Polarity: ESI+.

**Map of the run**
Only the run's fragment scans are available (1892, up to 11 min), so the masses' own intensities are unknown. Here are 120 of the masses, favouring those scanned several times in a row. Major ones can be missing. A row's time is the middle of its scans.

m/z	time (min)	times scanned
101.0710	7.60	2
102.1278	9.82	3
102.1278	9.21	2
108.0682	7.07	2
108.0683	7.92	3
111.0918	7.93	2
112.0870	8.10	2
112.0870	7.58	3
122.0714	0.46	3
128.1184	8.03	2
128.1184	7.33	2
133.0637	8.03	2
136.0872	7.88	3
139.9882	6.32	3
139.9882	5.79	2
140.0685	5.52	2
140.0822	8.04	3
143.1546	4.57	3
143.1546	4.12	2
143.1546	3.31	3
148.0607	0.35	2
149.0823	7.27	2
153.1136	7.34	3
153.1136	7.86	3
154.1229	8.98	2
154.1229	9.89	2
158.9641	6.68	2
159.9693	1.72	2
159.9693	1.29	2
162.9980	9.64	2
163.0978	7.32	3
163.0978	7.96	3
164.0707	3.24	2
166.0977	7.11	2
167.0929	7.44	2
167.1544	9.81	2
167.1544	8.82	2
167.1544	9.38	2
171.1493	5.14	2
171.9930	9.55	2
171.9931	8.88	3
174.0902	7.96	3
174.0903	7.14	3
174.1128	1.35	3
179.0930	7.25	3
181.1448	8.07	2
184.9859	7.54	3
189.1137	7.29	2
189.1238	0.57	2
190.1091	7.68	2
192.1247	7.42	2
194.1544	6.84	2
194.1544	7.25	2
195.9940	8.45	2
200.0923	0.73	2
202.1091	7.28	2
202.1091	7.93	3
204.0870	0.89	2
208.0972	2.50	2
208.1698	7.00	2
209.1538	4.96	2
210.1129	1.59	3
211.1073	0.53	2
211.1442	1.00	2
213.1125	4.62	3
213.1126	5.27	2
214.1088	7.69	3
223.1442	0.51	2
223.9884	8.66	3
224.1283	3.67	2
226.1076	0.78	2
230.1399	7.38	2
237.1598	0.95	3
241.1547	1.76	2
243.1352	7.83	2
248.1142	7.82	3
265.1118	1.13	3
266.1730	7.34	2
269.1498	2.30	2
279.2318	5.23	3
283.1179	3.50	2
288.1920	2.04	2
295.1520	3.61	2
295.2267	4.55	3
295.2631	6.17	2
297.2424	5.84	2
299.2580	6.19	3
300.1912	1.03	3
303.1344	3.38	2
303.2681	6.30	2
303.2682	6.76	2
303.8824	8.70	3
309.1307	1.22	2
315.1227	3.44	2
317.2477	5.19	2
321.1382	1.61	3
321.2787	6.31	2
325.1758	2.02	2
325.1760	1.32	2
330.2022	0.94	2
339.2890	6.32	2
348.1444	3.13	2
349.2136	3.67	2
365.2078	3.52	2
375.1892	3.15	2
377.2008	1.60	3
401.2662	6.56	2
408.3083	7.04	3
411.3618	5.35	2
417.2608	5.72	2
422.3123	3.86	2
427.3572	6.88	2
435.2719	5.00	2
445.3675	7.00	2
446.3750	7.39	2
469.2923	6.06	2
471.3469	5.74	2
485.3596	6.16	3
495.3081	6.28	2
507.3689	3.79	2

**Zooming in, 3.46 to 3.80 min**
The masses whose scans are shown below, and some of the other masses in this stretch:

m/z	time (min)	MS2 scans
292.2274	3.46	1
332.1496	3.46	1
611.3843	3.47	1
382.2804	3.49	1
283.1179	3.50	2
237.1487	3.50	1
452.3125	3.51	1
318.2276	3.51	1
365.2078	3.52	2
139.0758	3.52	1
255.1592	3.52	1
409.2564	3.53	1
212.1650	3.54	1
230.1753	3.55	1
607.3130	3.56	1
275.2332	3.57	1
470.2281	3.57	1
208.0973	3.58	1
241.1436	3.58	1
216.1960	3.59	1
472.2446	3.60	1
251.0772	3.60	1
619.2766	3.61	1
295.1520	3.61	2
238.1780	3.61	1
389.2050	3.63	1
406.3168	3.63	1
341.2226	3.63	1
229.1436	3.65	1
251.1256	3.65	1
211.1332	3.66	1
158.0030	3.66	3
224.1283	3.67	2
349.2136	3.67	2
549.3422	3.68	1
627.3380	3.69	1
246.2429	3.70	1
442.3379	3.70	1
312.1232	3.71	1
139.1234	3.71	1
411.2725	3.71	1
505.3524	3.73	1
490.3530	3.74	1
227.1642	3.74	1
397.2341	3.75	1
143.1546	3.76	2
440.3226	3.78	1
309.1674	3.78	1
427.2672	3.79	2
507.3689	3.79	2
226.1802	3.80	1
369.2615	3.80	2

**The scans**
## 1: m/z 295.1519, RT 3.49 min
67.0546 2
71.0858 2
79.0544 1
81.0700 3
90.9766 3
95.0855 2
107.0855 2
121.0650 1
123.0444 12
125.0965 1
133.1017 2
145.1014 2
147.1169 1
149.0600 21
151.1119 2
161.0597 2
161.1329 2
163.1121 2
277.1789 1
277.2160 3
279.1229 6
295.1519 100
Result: The ion is C14H24NaO5+. Another ion of the same compound would help confirm this.
Peak formulas, by exact mass: 295.1519: C14H24NaO5+ (precursor); 163.1121: C11H15O+; 161.1329: C12H17+; 161.0597: C10H9O2+; 151.1119: C10H15O+; 149.0600: C9H9O2+; 147.1169: C11H15+; 145.1014: C11H13+; 133.1017: C10H13+; 125.0965: C8H13O+; 123.0444: C7H7O2+; 121.0650: C8H9O+; 107.0855: C8H11+; 95.0855: C7H11+; 81.0700: C6H9+; 79.0544: C6H7+; 71.0858: C5H11+; 67.0546: C5H7+

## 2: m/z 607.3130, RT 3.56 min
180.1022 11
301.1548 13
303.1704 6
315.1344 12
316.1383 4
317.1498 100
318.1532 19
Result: The ion is C33H43N4O7+. Likely class: Tetrapyrroles and derivatives.
Peak formulas, by exact mass: 317.1498: C17H21N2O4+; 315.1344: C17H19N2O4+; 303.1704: C17H23N2O3+; 301.1548: C17H21N2O3+; 180.1022: C10H14NO2+

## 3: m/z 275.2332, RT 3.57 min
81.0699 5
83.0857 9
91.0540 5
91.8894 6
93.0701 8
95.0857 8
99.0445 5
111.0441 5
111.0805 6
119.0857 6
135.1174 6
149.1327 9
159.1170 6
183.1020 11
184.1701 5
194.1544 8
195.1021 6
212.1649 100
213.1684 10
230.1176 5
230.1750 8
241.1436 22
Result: Best ion formula, uncertain: C14H31N2O3+. This scan alone may not settle the call.
Peak formulas, by exact mass: 230.1750: C12H24NO3+ (loss of C2H7N); 212.1649: C12H22NO2+; 194.1544: C12H20NO+; 184.1701: C11H22NO+ (loss of C3H9NO2); 149.1327: C11H17+; 135.1174: C10H15+; 119.0857: C9H11+; 111.0805: C7H11O+; 111.0441: C6H7O2+; 99.0445: C5H7O2+; 95.0857: C7H11+; 93.0701: C7H9+; 91.0540: C7H7+; 83.0857: C6H11+; 81.0699: C6H9+

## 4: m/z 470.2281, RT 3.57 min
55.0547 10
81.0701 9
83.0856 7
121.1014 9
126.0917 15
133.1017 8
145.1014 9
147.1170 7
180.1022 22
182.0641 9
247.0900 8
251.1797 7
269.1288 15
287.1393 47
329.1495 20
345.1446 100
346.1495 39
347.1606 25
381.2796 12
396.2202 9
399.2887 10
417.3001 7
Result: Best ion formula, uncertain: C25H32N3O6+.
Peak formulas, by exact mass: 347.1606: C18H23N2O5+; 345.1446: C18H21N2O5+; 329.1495: C18H21N2O4+; 287.1393: C16H19N2O3+; 269.1288: C16H17N2O2+; 251.1797: C19H23+; 180.1022: C10H14NO2+; 147.1170: C11H15+; 145.1014: C11H13+; 133.1017: C10H13+; 126.0917: C7H12NO+; 121.1014: C9H13+; 83.0856: C6H11+; 81.0701: C6H9+; 55.0547: C4H7+

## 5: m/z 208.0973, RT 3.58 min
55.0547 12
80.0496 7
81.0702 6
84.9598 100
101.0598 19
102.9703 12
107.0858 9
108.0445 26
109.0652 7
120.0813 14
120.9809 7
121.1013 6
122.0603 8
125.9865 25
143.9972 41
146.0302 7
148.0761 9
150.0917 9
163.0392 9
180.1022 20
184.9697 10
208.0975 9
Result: Reads as calcium adduct ion (CaC5H18N3O3+).

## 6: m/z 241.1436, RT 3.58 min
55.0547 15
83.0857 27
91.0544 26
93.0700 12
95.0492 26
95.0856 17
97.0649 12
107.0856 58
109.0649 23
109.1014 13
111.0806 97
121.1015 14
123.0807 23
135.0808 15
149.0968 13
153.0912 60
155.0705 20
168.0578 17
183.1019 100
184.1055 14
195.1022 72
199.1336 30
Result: The ion is C13H21O4+.
Peak formulas, by exact mass: 199.1336: C11H19O3+ (loss of C2H2O); 195.1022: C11H15O3+ (loss of C2H6O); 183.1019: C10H15O3+ (loss of C3H6O); 155.0705: C8H11O3+ (loss of C5H10O); 153.0912: C9H13O2+ (loss of C4H8O2); 149.0968: C10H13O+ (loss of C3H8O3); 135.0808: C9H11O+; 123.0807: C8H11O+; 121.1015: C9H13+; 111.0806: C7H11O+; 109.1014: C8H13+; 109.0649: C7H9O+; 107.0856: C8H11+; 97.0649: C6H9O+; 95.0856: C7H11+; 95.0492: C6H7O+; 93.0700: C7H9+; 91.0544: C7H7+; 83.0857: C6H11+; 55.0547: C4H7+

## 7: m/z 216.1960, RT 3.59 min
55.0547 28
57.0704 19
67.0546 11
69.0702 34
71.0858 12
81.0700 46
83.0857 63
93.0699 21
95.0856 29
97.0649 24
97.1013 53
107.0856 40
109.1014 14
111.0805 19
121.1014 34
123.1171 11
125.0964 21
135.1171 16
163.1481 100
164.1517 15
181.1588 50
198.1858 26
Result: The ion is C12H26NO2+. Likely class: Fatty Acyls.
Peak formulas, by exact mass: 198.1858: C12H24NO+ (loss of H2O); 181.1588: C12H21O+ (loss of H2O + NH3); 163.1481: C12H19+ (loss of 2 H2O + NH3); 135.1171: C10H15+; 123.1171: C9H15+; 121.1014: C9H13+; 111.0805: C7H11O+; 109.1014: C8H13+; 107.0856: C8H11+; 97.1013: C7H13+; 97.0649: C6H9O+; 95.0856: C7H11+; 93.0699: C7H9+; 83.0857: C6H11+; 81.0700: C6H9+; 71.0858: C5H11+; 69.0702: C5H9+; 67.0546: C5H7+; 57.0704: C4H9+; 55.0547: C4H7+

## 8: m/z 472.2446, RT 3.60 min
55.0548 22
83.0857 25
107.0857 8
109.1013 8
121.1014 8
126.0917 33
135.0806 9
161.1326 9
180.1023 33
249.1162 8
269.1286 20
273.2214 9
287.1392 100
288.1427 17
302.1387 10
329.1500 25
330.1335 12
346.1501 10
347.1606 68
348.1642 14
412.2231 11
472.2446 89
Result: Best ion formula, uncertain: C25H34N3O6+.
Peak formulas, by exact mass: 472.2446: C25H34N3O6+ (precursor); 412.2231: C23H30N3O4+ (loss of C2H4O2); 347.1606: C18H23N2O5+; 330.1335: C18H20NO5+; 329.1500: C18H21N2O4+; 302.1387: C17H20NO4+; 287.1392: C16H19N2O3+; 273.2214: C19H29O+; 269.1286: C16H17N2O2+; 180.1023: C10H14NO2+; 161.1326: C12H17+; 135.0806: C9H11O+; 126.0917: C7H12NO+; 121.1014: C9H13+; 109.1013: C8H13+; 107.0857: C8H11+; 83.0857: C6H11+; 55.0548: C4H7+

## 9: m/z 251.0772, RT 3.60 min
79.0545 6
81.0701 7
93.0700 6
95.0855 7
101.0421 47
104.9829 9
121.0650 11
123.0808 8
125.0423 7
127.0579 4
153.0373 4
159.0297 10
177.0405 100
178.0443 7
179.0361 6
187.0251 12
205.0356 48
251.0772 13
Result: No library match. Ranked ion formulas (unconfirmed): C10H19O3S2+, score 0.87. If right, neutral C10H18O3S2, [M+H]+. Assuming C10H19O3S2+: fragment formulas: 205.0356 C8H13O2S2+, 187.0251 C8H11OS2+, 177.0405 C7H13OS2+, 159.0297 C7H11S2+, 153.0373 C8H9OS+, 127.0579 C7H11S+, 125.0423 C7H9S+, 123.0808 C8H11O+, 121.0650 C8H9O+, 104.9829 C3H5S2+, 101.0421 C5H9S+, 95.0855 C7H11+, 93.0700 C7H9+, 81.0701 C6H9+, 79.0545 C6H7+. Mass differences fit C2H6O to 205.0356.

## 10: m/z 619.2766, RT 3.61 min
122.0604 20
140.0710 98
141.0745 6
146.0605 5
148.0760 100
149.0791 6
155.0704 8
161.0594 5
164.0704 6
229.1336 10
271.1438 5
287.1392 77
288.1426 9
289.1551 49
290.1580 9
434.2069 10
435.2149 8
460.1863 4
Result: C33H39N4O8+; most likely C33H38N4O8 as [M+H]+. No structure assigned. Likely class: Tetrapyrroles and derivatives.
Chance of each structure for C33H38N4O8 [M+H]+: C=CC1=C(C)C(Cc2[nH]c(C3c4[nH]c(CC5NC(=O)C(C)=C5CCO)c(C)c4C(=O)C3C(=O)O)c(CCC(=O)O)c2C)NC1=O (in silico): 0.19; none of these: 0.81
Peak formulas, by exact mass: 460.1863: C26H26N3O5+; 434.2069: C25H28N3O4+; 289.1551: C16H21N2O3+; 287.1392: C16H19N2O3+; 271.1438: C16H19N2O2+; 229.1336: C14H17N2O+; 164.0704: C9H10NO2+; 161.0594: C10H9O2+; 155.0704: C8H11O3+; 148.0760: C9H10NO+; 146.0605: C9H8NO+; 140.0710: C7H10NO2+; 122.0604: C7H8NO+

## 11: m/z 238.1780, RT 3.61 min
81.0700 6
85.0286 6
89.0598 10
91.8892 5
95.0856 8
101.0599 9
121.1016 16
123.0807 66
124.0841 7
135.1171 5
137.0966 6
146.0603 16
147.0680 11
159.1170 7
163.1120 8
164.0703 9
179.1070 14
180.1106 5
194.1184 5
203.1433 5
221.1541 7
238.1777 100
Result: The ion is C12H25NNaO2+. Another ion of the same compound would help confirm this.
Peak formulas, by exact mass: 238.1777: C12H25NNaO2+ (precursor); 137.0966: C9H13O+; 135.1171: C10H15+; 123.0807: C8H11O+; 121.1016: C9H13+; 101.0599: C5H9O2+; 95.0856: C7H11+; 85.0286: C4H5O2+; 81.0700: C6H9+

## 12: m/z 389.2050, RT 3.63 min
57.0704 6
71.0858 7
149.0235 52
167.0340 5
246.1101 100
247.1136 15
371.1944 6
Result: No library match. Ranked ion formulas (unconfirmed): C19H30N2NaO5+, score 0.21. Small ions: 71.0858 C5H11+, 57.0704 C4H9+.

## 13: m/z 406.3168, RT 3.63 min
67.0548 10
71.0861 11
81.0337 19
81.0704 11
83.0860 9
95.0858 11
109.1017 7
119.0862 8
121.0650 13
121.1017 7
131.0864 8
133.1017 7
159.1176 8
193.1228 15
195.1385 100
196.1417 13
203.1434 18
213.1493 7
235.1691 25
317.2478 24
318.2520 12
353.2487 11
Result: C21H44NO6+; most likely C21H40O6 as [M+NH4]+. No structure assigned.
Peak formulas, by exact mass: 317.2478: C21H33O2+; 213.1493: C12H21O3+; 203.1434: C14H19O+; 195.1385: C12H19O2+; 193.1228: C12H17O2+; 159.1176: C12H15+; 133.1017: C10H13+; 131.0864: C10H11+; 121.1017: C9H13+; 121.0650: C8H9O+; 119.0862: C9H11+; 109.1017: C8H13+; 95.0858: C7H11+; 83.0860: C6H11+; 81.0704: C6H9+; 81.0337: C5H5O+; 71.0861: C5H11+; 67.0548: C5H7+

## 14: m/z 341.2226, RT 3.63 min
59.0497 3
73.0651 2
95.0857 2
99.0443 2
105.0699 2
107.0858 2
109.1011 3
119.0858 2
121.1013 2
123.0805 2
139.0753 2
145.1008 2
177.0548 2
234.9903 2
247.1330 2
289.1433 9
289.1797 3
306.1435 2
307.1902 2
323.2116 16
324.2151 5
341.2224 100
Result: C21H29N2O2+; most likely C21H28N2O2 as [M+H]+. No structure assigned.
Chance of each structure for C21H28N2O2 [M+H]+: Ethylhydrocupreine, CCOc1ccc2nccc(C(O)C3CC4CCN3CC4CC)c2c1: 0.22; none of these: 0.78
Peak formulas, by exact mass: 341.2224: C21H29N2O2+ (precursor); 323.2116: C21H27N2O+ (loss of H2O); 145.1008: C11H13+; 139.0753: C8H11O2+; 123.0805: C8H11O+; 121.1013: C9H13+; 119.0858: C9H11+; 109.1011: C8H13+; 107.0858: C8H11+; 105.0699: C8H9+; 99.0443: C5H7O2+; 95.0857: C7H11+; 73.0651: C4H9O+; 59.0497: C3H7O+

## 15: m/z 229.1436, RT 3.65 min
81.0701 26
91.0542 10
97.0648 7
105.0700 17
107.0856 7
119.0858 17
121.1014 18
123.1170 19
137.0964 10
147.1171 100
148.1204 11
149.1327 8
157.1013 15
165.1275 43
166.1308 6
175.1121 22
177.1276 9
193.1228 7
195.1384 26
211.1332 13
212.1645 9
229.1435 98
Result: The ion is C12H21O4+.
Peak formulas, by exact mass: 229.1435: C12H21O4+ (precursor); 211.1332: C12H19O3+ (loss of H2O); 193.1228: C12H17O2+ (loss of 2 H2O); 175.1121: C12H15O+ (loss of 3 H2O); 165.1275: C11H17O+ (loss of CH2O2 + H2O); 157.1013: C12H13+; 149.1327: C11H17+ (loss of CH4O4); 147.1171: C11H15+; 137.0964: C9H13O+ (loss of C3H8O3); 123.1170: C9H15+; 121.1014: C9H13+; 119.0858: C9H11+; 107.0856: C8H11+; 105.0700: C8H9+; 97.0648: C6H9O+; 91.0542: C7H7+; 81.0701: C6H9+

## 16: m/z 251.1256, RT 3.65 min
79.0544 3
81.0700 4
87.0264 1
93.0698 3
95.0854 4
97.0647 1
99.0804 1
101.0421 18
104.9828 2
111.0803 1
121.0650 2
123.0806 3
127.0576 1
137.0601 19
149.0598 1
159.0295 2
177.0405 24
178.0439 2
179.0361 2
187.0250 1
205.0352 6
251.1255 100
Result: Best ion formula, uncertain: C12H20NaO4+. This scan alone may not settle the call.

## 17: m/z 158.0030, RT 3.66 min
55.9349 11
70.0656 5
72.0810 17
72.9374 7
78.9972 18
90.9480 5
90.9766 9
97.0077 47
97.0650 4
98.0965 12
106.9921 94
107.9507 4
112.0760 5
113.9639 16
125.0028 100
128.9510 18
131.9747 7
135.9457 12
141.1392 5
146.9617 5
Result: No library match. No formula scored well.

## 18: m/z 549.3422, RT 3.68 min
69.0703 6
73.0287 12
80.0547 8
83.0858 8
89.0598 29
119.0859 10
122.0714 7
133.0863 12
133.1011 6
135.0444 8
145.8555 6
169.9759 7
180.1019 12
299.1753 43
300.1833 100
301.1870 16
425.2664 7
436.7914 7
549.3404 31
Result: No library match. No formula scored well. Small ions: 133.1011 C10H13+, 133.0863 C6H13O3+, 122.0714 C6H8N3+, 119.0859 C9H11+, 89.0598 C4H9O2+, 83.0858 C6H11+, 73.0287 C3H5O2+, 69.0703 C5H9+. Often a marker: 89.0598 (polyethylene glycol unit); isomers are possible.

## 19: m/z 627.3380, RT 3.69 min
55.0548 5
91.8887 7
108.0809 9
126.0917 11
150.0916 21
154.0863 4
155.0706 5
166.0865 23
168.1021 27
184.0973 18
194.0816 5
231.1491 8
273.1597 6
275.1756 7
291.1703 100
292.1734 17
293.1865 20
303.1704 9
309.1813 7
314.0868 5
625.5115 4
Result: C33H47N4O8+; most likely C33H46N4O8 as [M+H]+. No structure assigned. Likely class: Tetrapyrroles and derivatives.
Peak formulas, by exact mass: 314.0868: C13H16NO8+; 309.1813: C16H25N2O4+; 303.1704: C17H23N2O3+; 293.1865: C16H25N2O3+; 291.1703: C16H23N2O3+; 275.1756: C16H23N2O2+; 273.1597: C16H21N2O2+; 231.1491: C14H19N2O+; 194.0816: C10H12NO3+; 184.0973: C9H14NO3+; 168.1021: C9H14NO2+; 166.0865: C9H12NO2+; 155.0706: C8H11O3+; 154.0863: C8H12NO2+; 150.0916: C9H12NO+; 126.0917: C7H12NO+; 108.0809: C7H10N+; 55.0548: C4H7+

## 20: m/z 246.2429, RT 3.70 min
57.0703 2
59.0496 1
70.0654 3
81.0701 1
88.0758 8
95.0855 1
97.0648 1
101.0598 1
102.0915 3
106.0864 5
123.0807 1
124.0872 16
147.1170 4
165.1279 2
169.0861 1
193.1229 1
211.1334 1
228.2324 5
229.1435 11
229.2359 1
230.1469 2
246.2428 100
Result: The ion is C14H32NO2+.

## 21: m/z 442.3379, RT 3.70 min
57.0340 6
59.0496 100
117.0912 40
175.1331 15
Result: Likely PPG (7), CC(O)COC(C)COC(C)COC(C)COC(C)COC(C)COC(C)CO (C21H44O8, [M+NH4]+). Likely class: Organooxygen compounds.
Chance of each structure for C21H44O8 [M+NH4]+: PPG (7), CC(O)COC(C)COC(C)COC(C)COC(C)COC(C)COC(C)CO: 0.86; CC(O)COCC(C)OCC(C)OCC(C)OCC(C)OCC(C)OCC(C)O: 0.03; none of these: 0.11
Peak formulas, by exact mass: 175.1331: C9H19O3+; 117.0912: C6H13O2+; 59.0496: C3H7O+; 57.0340: C3H5O+

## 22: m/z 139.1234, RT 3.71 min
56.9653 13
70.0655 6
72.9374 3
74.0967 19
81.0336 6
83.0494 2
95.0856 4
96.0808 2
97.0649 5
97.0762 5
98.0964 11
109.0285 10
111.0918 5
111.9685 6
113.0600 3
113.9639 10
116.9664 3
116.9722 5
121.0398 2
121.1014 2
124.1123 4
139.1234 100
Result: Best ion formula, uncertain: C8H15N2+. This spectrum alone may not be enough to confirm it.

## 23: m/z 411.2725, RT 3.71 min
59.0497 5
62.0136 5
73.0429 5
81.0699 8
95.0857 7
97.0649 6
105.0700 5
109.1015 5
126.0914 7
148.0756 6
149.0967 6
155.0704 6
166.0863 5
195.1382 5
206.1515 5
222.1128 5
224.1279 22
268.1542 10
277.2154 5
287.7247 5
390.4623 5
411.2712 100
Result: Comes out with scan 13, and together they fit one molecule, C21H40O6, as [M+NH4]+ there and [M+Na]+ here. The ion is then C21H40NaO6+.

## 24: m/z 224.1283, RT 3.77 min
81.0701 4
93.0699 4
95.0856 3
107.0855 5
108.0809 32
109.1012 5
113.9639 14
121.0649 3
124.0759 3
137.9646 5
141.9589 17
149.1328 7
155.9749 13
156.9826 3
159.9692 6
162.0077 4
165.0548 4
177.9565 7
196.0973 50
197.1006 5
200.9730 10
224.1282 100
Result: Best ion formula, uncertain: C12H18NO3+.
Peak formulas, by exact mass: 224.1282: C12H18NO3+ (precursor); 196.0973: C10H14NO3+ (loss of C2H4); 165.0548: C9H9O3+ (loss of C3H9N); 149.1328: C11H17+ (loss of CHNO3); 124.0759: C7H10NO+; 121.0649: C8H9O+; 109.1012: C8H13+; 108.0809: C7H10N+; 107.0855: C8H11+; 95.0856: C7H11+; 93.0699: C7H9+; 81.0701: C6H9+

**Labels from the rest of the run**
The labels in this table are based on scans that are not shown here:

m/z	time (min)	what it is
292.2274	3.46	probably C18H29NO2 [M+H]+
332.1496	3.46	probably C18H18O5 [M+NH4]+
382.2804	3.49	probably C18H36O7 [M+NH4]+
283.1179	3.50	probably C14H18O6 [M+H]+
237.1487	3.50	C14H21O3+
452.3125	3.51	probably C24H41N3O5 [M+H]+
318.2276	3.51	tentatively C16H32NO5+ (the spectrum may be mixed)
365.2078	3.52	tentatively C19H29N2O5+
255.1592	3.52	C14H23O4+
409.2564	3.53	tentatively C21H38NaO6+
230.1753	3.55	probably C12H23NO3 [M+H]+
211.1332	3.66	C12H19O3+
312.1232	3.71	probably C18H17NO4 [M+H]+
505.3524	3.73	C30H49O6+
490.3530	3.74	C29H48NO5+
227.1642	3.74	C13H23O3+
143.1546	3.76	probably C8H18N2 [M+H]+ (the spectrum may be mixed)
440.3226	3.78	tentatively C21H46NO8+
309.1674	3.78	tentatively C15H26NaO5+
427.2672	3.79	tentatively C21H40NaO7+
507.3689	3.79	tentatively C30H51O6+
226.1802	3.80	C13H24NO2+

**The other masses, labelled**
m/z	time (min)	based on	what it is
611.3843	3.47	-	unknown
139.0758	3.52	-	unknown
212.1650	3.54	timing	probably [M+H-H2O]+ of the molecule that gives 230.1753 (C12H23NO3)
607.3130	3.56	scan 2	C33H43N4O7+
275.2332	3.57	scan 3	tentatively C14H31N2O3+
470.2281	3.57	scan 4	tentatively C25H32N3O6+
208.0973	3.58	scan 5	probably a calcium adduct ion
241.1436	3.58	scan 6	C13H21O4+
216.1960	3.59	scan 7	C12H26NO2+
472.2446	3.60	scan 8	tentatively C25H34N3O6+
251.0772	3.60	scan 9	unknown
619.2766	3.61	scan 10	probably C33H38N4O8 [M+H]+
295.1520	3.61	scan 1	probably C14H24NaO5+
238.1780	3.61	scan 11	probably C12H25NNaO2+
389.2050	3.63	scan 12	unknown
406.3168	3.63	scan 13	probably C21H40O6 [M+NH4]+
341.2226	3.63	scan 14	probably C21H28N2O2 [M+H]+
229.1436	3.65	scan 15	C12H21O4+
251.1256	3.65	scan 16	tentatively C12H20NaO4+
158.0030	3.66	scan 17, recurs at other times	unknown (perhaps background, or a peak's tail)
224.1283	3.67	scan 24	tentatively C12H18NO3+
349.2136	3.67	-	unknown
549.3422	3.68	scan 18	unknown
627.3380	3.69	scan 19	probably C33H46N4O8 [M+H]+
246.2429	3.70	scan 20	probably C14H32NO2+
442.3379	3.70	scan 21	likely PPG (7), C21H44O8 [M+NH4]+, usually a lab contaminant
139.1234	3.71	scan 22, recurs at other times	tentatively C8H15N2+ (perhaps background, or a peak's tail)
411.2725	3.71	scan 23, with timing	probably [M+Na]+ of the molecule that gives 406.3168 (C21H40O6)
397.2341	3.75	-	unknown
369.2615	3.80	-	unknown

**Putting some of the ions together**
- At 3.55 min, 2 masses probably come from one molecule, C12H23NO3: 230.1753 [M+H]+ and 212.1650 [M+H-H2O]+.
- At 3.63 min, 2 masses probably come from one molecule, C21H40O6: 406.3168 [M+NH4]+ and 411.2725 [M+Na]+.